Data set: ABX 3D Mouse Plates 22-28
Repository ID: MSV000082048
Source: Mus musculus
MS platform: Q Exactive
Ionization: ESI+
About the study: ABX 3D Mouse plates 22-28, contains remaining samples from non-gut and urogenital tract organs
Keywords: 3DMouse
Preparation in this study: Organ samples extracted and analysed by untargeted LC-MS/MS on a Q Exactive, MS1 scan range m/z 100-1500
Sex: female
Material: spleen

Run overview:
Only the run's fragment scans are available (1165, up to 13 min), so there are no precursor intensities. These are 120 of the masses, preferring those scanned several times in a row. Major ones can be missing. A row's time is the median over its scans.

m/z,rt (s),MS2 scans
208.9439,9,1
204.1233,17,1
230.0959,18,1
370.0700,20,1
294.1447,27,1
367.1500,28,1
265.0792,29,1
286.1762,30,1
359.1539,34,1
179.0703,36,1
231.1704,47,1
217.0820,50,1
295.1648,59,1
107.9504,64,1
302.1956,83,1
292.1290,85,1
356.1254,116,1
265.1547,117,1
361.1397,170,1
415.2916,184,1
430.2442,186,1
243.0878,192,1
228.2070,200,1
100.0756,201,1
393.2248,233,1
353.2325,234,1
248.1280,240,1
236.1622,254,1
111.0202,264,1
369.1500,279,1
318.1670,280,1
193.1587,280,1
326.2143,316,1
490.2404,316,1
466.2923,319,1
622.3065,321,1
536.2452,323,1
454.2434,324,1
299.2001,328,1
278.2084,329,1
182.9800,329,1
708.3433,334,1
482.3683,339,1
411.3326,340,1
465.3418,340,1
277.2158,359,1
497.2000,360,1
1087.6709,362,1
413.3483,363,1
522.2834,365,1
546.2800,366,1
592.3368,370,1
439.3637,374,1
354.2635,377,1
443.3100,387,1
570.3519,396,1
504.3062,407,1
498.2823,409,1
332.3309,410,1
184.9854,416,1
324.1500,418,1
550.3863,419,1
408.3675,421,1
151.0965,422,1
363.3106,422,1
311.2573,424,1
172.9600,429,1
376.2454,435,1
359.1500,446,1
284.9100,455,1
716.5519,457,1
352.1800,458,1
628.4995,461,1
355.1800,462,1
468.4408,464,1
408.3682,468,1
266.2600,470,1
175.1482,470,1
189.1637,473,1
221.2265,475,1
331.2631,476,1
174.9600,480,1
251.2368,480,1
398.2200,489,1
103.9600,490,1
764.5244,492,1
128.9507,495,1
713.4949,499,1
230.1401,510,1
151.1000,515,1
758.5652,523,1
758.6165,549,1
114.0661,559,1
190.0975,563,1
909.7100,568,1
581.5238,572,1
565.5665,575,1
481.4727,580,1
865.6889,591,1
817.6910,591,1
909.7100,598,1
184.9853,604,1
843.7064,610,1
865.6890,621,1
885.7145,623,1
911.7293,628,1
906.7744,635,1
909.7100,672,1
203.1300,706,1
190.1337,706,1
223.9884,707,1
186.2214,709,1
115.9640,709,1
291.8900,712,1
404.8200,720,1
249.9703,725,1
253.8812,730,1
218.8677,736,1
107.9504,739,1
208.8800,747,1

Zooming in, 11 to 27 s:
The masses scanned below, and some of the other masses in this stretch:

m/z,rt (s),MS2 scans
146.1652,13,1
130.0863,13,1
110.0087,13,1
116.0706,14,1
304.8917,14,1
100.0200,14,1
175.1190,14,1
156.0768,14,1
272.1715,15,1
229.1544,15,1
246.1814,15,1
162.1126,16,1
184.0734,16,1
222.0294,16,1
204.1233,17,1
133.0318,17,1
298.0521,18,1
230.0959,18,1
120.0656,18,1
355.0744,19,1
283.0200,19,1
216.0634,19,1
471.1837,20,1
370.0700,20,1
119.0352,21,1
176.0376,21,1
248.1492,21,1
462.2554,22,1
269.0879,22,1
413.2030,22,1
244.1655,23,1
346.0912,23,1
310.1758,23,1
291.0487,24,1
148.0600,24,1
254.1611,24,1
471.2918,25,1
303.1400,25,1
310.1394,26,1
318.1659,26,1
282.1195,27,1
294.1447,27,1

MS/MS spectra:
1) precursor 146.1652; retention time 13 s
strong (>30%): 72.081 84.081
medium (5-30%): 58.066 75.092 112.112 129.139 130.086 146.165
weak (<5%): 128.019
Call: spermidine, C7H19N3, [M+H]+, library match (level 2). SMILES NCCCCNCCCN.
Peak assignments: 58.066: C3H8N+ (loss of C4H12N2) | 72.081: C4H10N+ from *CCCCN | 75.092: C3H11N2+ (loss of C4H9N) | 129.139: C7H17N2+ (loss of NH3) | 146.165: C7H20N3+ (precursor)

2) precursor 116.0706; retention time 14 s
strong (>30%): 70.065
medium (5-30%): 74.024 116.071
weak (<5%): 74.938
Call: Composition C5H10NO2+; not identified further. Likely class: Carboxylic acids and derivatives. May be an in-source fragment.
Peak assignments: 70.065: C4H8N+ (loss of CH2O2) | 74.024: C2H4NO2+ (loss of C3H6) | 116.071: C5H10NO2+ (precursor)

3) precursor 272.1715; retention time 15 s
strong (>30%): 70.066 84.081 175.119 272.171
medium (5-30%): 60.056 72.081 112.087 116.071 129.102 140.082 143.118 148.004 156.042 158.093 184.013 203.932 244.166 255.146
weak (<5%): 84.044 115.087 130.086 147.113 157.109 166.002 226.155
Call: [M+H]+ of C11H21N5O3; a weak lead is Prolylarginine, N=C(N)NCCCC(NC(=O)C1CCCN1)C(=O)O or something close to it. Likely class: Carboxylic acids and derivatives.
Structure candidates for C11H21N5O3 [M+H]+, most likely first: 30% Prolylarginine, N=C(N)NCCCC(NC(=O)C1CCCN1)C(=O)O | 70% other
Peak assignments: 70.066: C4H8N+ | 72.081: C4H10N+ | 84.081: C5H10N+ | 112.087: C5H10N3+ | 115.087: C5H11N2O+ | 116.071: C5H10NO2+ | 129.102: C6H13N2O+ | 140.082: C6H10N3O+ | 143.118: C7H15N2O+ | 147.113: C6H15N2O2+ | 158.093: C6H12N3O2+ | 175.119: C6H15N4O2+ (loss of C5H7NO) | 255.146: C11H19N4O3+ (loss of NH3) | 272.171: C11H22N5O3+ (precursor)

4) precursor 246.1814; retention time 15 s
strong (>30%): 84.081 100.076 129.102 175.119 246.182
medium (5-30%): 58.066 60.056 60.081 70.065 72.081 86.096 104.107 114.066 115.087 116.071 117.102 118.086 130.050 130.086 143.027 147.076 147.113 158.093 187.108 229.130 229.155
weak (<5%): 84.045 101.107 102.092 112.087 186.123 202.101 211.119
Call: Composition C11H24N3O3+; not identified further. Likely class: Carboxylic acids and derivatives.
Peak assignments: 58.066: C3H8N+ | 60.081: C3H10N+ | 70.065: C4H8N+ | 72.081: C4H10N+ | 84.081: C5H10N+ | 86.096: C5H12N+ | 100.076: C5H10NO+ | 104.107: C5H14NO+ | 112.087: C5H10N3+ | 114.066: C4H8N3O+ | 115.087: C5H11N2O+ | 116.071: C5H10NO2+ | 117.102: C5H13N2O+ | 118.086: C5H12NO2+ | 129.102: C6H13N2O+ | 130.050: C5H8NO3+ | 130.086: C6H12NO2+ | 147.076: C5H11N2O3+ (loss of C6H13N) | 147.113: C6H15N2O2+ (loss of C5H9NO) | 158.093: C6H12N3O2+ (loss of C5H12O) | 186.123: C8H16N3O2+ (loss of C3H8O) | 187.108: C8H15N2O3+ (loss of C3H9N) | 229.155: C11H21N2O3+ (loss of NH3) | 246.182: C11H24N3O3+ (precursor)

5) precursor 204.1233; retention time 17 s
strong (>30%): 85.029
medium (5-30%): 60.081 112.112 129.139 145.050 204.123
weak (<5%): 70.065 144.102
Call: [M]+ of Acetylcarnitine (C9H18NO4); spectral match. CC(=O)OC(CC(=O)O)C[N+](C)(C)C. (Lipids and lipid-like molecules > Fatty Acyls).
Peak assignments: 60.081: C3H10N+ protonated trimethylamine | 85.029: C4H5O2+ acylcarnitine marker | 144.102: C7H14NO2+ (loss of C2H4O2) | 145.050: C6H9O4+ from *CC(CC(=O)O)OC(C)=O | 204.123: C9H18NO4+ (precursor)

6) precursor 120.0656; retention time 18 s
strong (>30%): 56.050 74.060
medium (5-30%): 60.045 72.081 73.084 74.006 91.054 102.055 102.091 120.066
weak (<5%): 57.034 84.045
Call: Ion C4H10NO3+, likely [M+H]+ of C4H9NO3; structure open. Likely class: Carboxylic acids and derivatives.
Structure candidates for C4H9NO3 [M+H]+, most likely first: 16% threonine, CC(O)C(N)C(=O)O | 84% other
Peak assignments: 56.050: C3H6N+ (loss of CH2O2 + H2O) | 60.045: C2H6NO+ (loss of C2H4O2) | 74.060: C3H8NO+ (loss of CH2O2) | 102.055: C4H8NO2+ (loss of H2O) | 120.066: C4H10NO3+ (precursor)

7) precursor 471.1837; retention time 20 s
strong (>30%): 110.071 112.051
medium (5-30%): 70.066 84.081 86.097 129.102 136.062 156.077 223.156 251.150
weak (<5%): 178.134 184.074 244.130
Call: Formula candidates: C18H27N6O9+, score 0.09. Fragments with one fitting formula: 156.077 C6H10N3O2+, 136.062 C5H6N5+, 112.051 C4H6N3O+, 110.071 C5H8N3+, 86.097 C5H12N+, 84.081 C5H10N+, 70.066 C4H8N+. Commonly read as 136.062 (protonated adenine), 110.071 (histidine immonium), though other structures fit.

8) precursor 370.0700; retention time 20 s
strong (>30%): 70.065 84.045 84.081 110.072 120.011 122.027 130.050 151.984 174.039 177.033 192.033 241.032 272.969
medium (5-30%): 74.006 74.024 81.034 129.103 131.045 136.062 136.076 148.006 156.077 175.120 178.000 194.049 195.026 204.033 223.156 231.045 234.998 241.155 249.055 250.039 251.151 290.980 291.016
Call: Formula candidates: C15H17FN3O3S2+, score 0.87. The first would be C15H16FN3O3S2 as [M+H]+. Assuming C15H17FN3O3S2+: assigned ions: 291.016 C14H11O3S2+, 241.032 C14H9O2S+, 231.045 C13H8FO3+, 178.000 C5H8NO2S2+, 174.039 C7H9FNOS+, 156.077 C6H10N3O2+, 151.984 C3H6NO2S2+, 148.006 C4H6NO3S+, 131.045 C4H7N2O3+, 130.050 C5H8NO3+, 129.103 C6H13N2O+, 122.027 C3H8NO2S+, 120.011 C3H6NO2S+, 84.081 C5H10N+, 84.045 C4H6NO+, 81.034 C5H5O+, 74.024 C2H4NO2+, 74.006 C2H4NS+, 70.065 C4H8N+.

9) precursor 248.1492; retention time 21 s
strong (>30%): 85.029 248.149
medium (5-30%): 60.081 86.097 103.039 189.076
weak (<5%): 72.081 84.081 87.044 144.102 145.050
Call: [M+H]+ of CAR 4:0;O, C11H21NO5 (rule-based lipid annotation).
Peak assignments: 60.081: C3H10N+ | 85.029: C4H5O2+ | 86.097: C5H12N+ | 87.044: C4H7O2+ | 103.039: C4H7O3+ | 145.050: C6H9O4+ | 189.076: C8H13O5+ (loss of C3H9N) | 248.149: C11H22NO5+ (precursor)

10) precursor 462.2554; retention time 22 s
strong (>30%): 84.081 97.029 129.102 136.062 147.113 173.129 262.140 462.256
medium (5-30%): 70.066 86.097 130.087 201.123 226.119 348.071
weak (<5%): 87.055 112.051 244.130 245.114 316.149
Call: Ion C19H36N5O8+, likely [M+H]+ of C19H35N5O8; structure open.
Structure candidates for C19H35N5O8 [M+H]+, most likely first: 8% CC(C)CC(NC(=O)C(N)CO)C(=O)NC(CC(=O)O)C(=O)NC(CCCCN)C(=O)O (in silico) | 5% CCC(C)C(NC(=O)C(N)CO)C(=O)NC(CC(=O)O)C(=O)NC(CCCCN)C(=O)O (in silico) | 87% other
Peak assignments: 70.066: C4H8N+ | 84.081: C5H10N+ | 86.097: C5H12N+ | 97.029: C5H5O2+ | 129.102: C6H13N2O+ | 130.087: C6H12NO2+ | 136.062: C5H6N5+ | 147.113: C6H15N2O2+ | 173.129: C8H17N2O2+ | 201.123: C9H17N2O3+ | 226.119: C10H16N3O3+ | 262.140: C10H20N3O5+ | 462.256: C19H36N5O8+ (precursor)

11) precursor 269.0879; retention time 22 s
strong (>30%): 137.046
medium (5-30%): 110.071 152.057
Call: [M+H]+ of C10H12N4O5, probably Inosine, O=c1nc[nH]c2c1ncn2C1OC(CO)C(O)C1O. Likely class: Purine nucleosides.
Structure candidates for C10H12N4O5 [M+H]+, most likely first: 70% Inosine, O=c1nc[nH]c2c1ncn2C1OC(CO)C(O)C1O | 4% Allopurinol riboside, OCC1OC(n2ncc3c(O)ncnc32)C(O)C1O | 26% other
Peak assignments: 110.071: C5H8N3+ | 137.046: C5H5N4O+ from *n1cnc2c(=O)nc[nH]c21

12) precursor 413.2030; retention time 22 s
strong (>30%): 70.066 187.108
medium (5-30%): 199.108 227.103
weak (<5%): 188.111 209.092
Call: Ion C18H29N4O7+, likely [M+H]+ of C18H28N4O7; structure open. Likely class: Polypeptides.
Structure candidates for C18H28N4O7 [M+H]+, most likely first: 20% CC(NC(=O)C1CCCN1C(=O)C(CCC(=O)O)NC(=O)C1CCCN1)C(=O)O (in silico) | 80% other
Peak assignments: 70.066: C4H8N+ | 187.108: C8H15N2O3+ | 199.108: C9H15N2O3+ | 227.103: C10H15N2O4+

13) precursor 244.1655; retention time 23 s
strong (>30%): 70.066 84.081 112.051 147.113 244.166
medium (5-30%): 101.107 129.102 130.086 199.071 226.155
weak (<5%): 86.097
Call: Composition C11H22N3O3+; not identified further. Likely class: Carboxylic acids and derivatives.
Peak assignments: 70.066: C4H8N+ | 84.081: C5H10N+ | 101.107: C5H13N2+ | 112.051: C4H6N3O+ | 129.102: C6H13N2O+ | 130.086: C6H12NO2+ | 147.113: C6H15N2O2+ (loss of C5H7NO) | 226.155: C11H20N3O2+ (loss of H2O) | 244.166: C11H22N3O3+ (precursor)

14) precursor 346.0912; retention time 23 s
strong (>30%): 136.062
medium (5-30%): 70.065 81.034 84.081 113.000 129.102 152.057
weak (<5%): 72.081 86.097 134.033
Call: [M+H]+ of C11H16N5O6P; a weak lead is COP(=O)(O)OCC1OC(n2cnc3c(N)ncnc32)CC1O or something close to it. Likely class: Purine nucleotides.
Structure candidates for C11H16N5O6P [M+H]+, most likely first: 13% COP(=O)(O)OCC1OC(n2cnc3c(N)ncnc32)CC1O | 13% COC1CC(n2cnc3c(N)ncnc32)OC1COP(=O)(O)O | 74% other
Peak assignments: 70.065: C4H8N+ | 81.034: C5H5O+ | 84.081: C5H10N+ | 86.097: C5H12N+ | 113.000: CH6O4P+ | 129.102: C6H13N2O+ | 136.062: C5H6N5+ | 152.057: C5H6N5O+

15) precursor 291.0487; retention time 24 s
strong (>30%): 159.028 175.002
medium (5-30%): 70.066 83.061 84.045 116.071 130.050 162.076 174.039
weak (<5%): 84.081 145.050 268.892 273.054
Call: Formula candidates: C8H12N4O6P+, score 0.32. Fragments with one fitting formula: 130.050 C5H8NO3+, 116.071 C5H10NO2+, 84.045 C4H6NO+, 83.061 C4H7N2+, 70.066 C4H8N+. Commonly read as 84.045 (glutamate or glutamine fragment), though other structures fit.

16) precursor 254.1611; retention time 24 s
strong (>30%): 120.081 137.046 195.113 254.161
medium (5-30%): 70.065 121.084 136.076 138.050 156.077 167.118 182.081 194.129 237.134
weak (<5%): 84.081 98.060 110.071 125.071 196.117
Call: [M+H]+ of C11H19N5O2; a weak lead is Verpacamide A, NC(N)=NCCCC1NC(=O)C2CCCN2C1=O or something close to it. Likely class: Carboxylic acids and derivatives.
Peak assignments: 70.065: C4H8N+ | 110.071: C5H8N3+ | 120.081: C8H10N+ | 136.076: C8H10NO+ | 137.046: C5H5N4O+ | 156.077: C6H10N3O2+ (loss of C5H10N2) | 167.118: C9H15N2O+ (loss of C2H5N3O) | 194.129: C10H16N3O+ (loss of CH4N2O) | 195.113: C10H15N2O2+ (loss of CH5N3) | 237.134: C11H17N4O2+ (loss of NH3) | 254.161: C11H20N5O2+ (precursor)

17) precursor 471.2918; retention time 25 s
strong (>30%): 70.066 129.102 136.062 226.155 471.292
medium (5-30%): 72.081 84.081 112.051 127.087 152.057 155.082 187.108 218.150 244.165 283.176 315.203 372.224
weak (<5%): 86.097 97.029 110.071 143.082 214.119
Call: Ion C21H39N6O6+, likely [M+H]+ of C21H38N6O6; structure open. Likely class: Polypeptides.
Structure candidates for C21H38N6O6 [M+H]+, most likely first: 15% CC(NC(=O)C(CCCCN)NC(=O)C1CCCN1C(=O)CNC(=O)C(N)C(C)C)C(=O)O (in silico) | 85% other
Peak assignments: 70.066: C4H8N+ | 72.081: C4H10N+ | 84.081: C5H10N+ | 110.071: C5H8N3+ | 112.051: C4H6N3O+ | 127.087: C6H11N2O+ | 129.102: C6H13N2O+ | 136.062: C5H6N5+ | 152.057: C5H6N5O+ | 155.082: C7H11N2O2+ | 187.108: C8H15N2O3+ | 218.150: C9H20N3O3+ | 226.155: C11H20N3O2+ | 244.165: C11H22N3O3+ | 283.176: C13H23N4O3+ | 315.203: C14H27N4O4+ | 372.224: C16H30N5O5+ (loss of C5H9NO) | 471.292: C21H39N6O6+ (precursor)

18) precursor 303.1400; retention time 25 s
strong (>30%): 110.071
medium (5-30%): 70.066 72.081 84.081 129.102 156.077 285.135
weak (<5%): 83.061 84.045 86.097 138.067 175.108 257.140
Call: Fragments with one fitting formula: 156.077 C6H10N3O2+, 110.071 C5H8N3+, 84.081 C5H10N+, 72.081 C4H10N+, 70.066 C4H8N+. Commonly read as 110.071 (histidine immonium), though other structures fit.

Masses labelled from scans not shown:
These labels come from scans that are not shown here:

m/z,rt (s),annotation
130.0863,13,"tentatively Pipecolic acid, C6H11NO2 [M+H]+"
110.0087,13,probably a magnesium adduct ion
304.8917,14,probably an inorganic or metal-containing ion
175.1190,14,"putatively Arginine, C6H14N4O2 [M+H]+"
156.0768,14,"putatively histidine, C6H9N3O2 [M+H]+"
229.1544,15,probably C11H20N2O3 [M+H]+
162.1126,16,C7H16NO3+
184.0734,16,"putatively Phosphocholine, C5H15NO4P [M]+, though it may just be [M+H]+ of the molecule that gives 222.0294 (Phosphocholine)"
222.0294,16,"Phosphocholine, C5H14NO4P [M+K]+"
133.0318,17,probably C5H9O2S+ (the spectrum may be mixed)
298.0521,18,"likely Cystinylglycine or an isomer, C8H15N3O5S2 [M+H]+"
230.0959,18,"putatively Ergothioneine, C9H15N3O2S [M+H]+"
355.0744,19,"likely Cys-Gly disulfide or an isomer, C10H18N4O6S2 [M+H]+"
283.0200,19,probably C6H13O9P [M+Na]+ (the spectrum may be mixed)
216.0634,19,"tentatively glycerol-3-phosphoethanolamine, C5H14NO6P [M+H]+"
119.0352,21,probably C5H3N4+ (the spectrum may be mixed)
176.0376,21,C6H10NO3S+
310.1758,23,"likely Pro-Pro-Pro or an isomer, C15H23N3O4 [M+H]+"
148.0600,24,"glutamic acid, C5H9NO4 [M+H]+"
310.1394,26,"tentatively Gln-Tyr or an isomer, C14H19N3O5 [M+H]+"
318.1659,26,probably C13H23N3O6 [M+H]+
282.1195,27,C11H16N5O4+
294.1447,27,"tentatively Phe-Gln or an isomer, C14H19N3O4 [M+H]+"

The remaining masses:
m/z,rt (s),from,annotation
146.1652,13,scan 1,"putatively spermidine, C7H19N3 [M+H]+"
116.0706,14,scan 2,C5H10NO2+
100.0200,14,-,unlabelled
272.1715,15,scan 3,"tentatively Prolylarginine or an isomer, C11H21N5O3 [M+H]+"
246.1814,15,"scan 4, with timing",probably [M+NH4]+ of the molecule that gives 229.1544 (C11H20N2O3)
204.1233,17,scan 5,"putatively Acetylcarnitine, C9H18NO4 [M]+"
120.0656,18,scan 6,probably C4H9NO3 [M+H]+
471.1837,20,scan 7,unlabelled
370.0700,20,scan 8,unlabelled
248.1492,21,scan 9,"CAR 4:0;O, C11H21NO5 [M+H]+"
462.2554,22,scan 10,probably C19H35N5O8 [M+H]+
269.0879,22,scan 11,"likely Inosine, C10H12N4O5 [M+H]+"
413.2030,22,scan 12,probably C18H28N4O7 [M+H]+
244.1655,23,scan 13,C11H22N3O3+
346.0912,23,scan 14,"tentatively COP(=O)(O)OCC1OC(n2cnc3c(N)ncnc32)CC1O or an isomer, C11H16N5O6P [M+H]+"
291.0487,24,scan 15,unlabelled
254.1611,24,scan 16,"tentatively Verpacamide A or an isomer, C11H19N5O2 [M+H]+"
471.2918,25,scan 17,probably C21H38N6O6 [M+H]+
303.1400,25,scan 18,unlabelled

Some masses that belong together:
- At 15 s, 2 masses probably come from one molecule, C11H20N2O3: 229.1544 [M+H]+ and 246.1814 [M+NH4]+.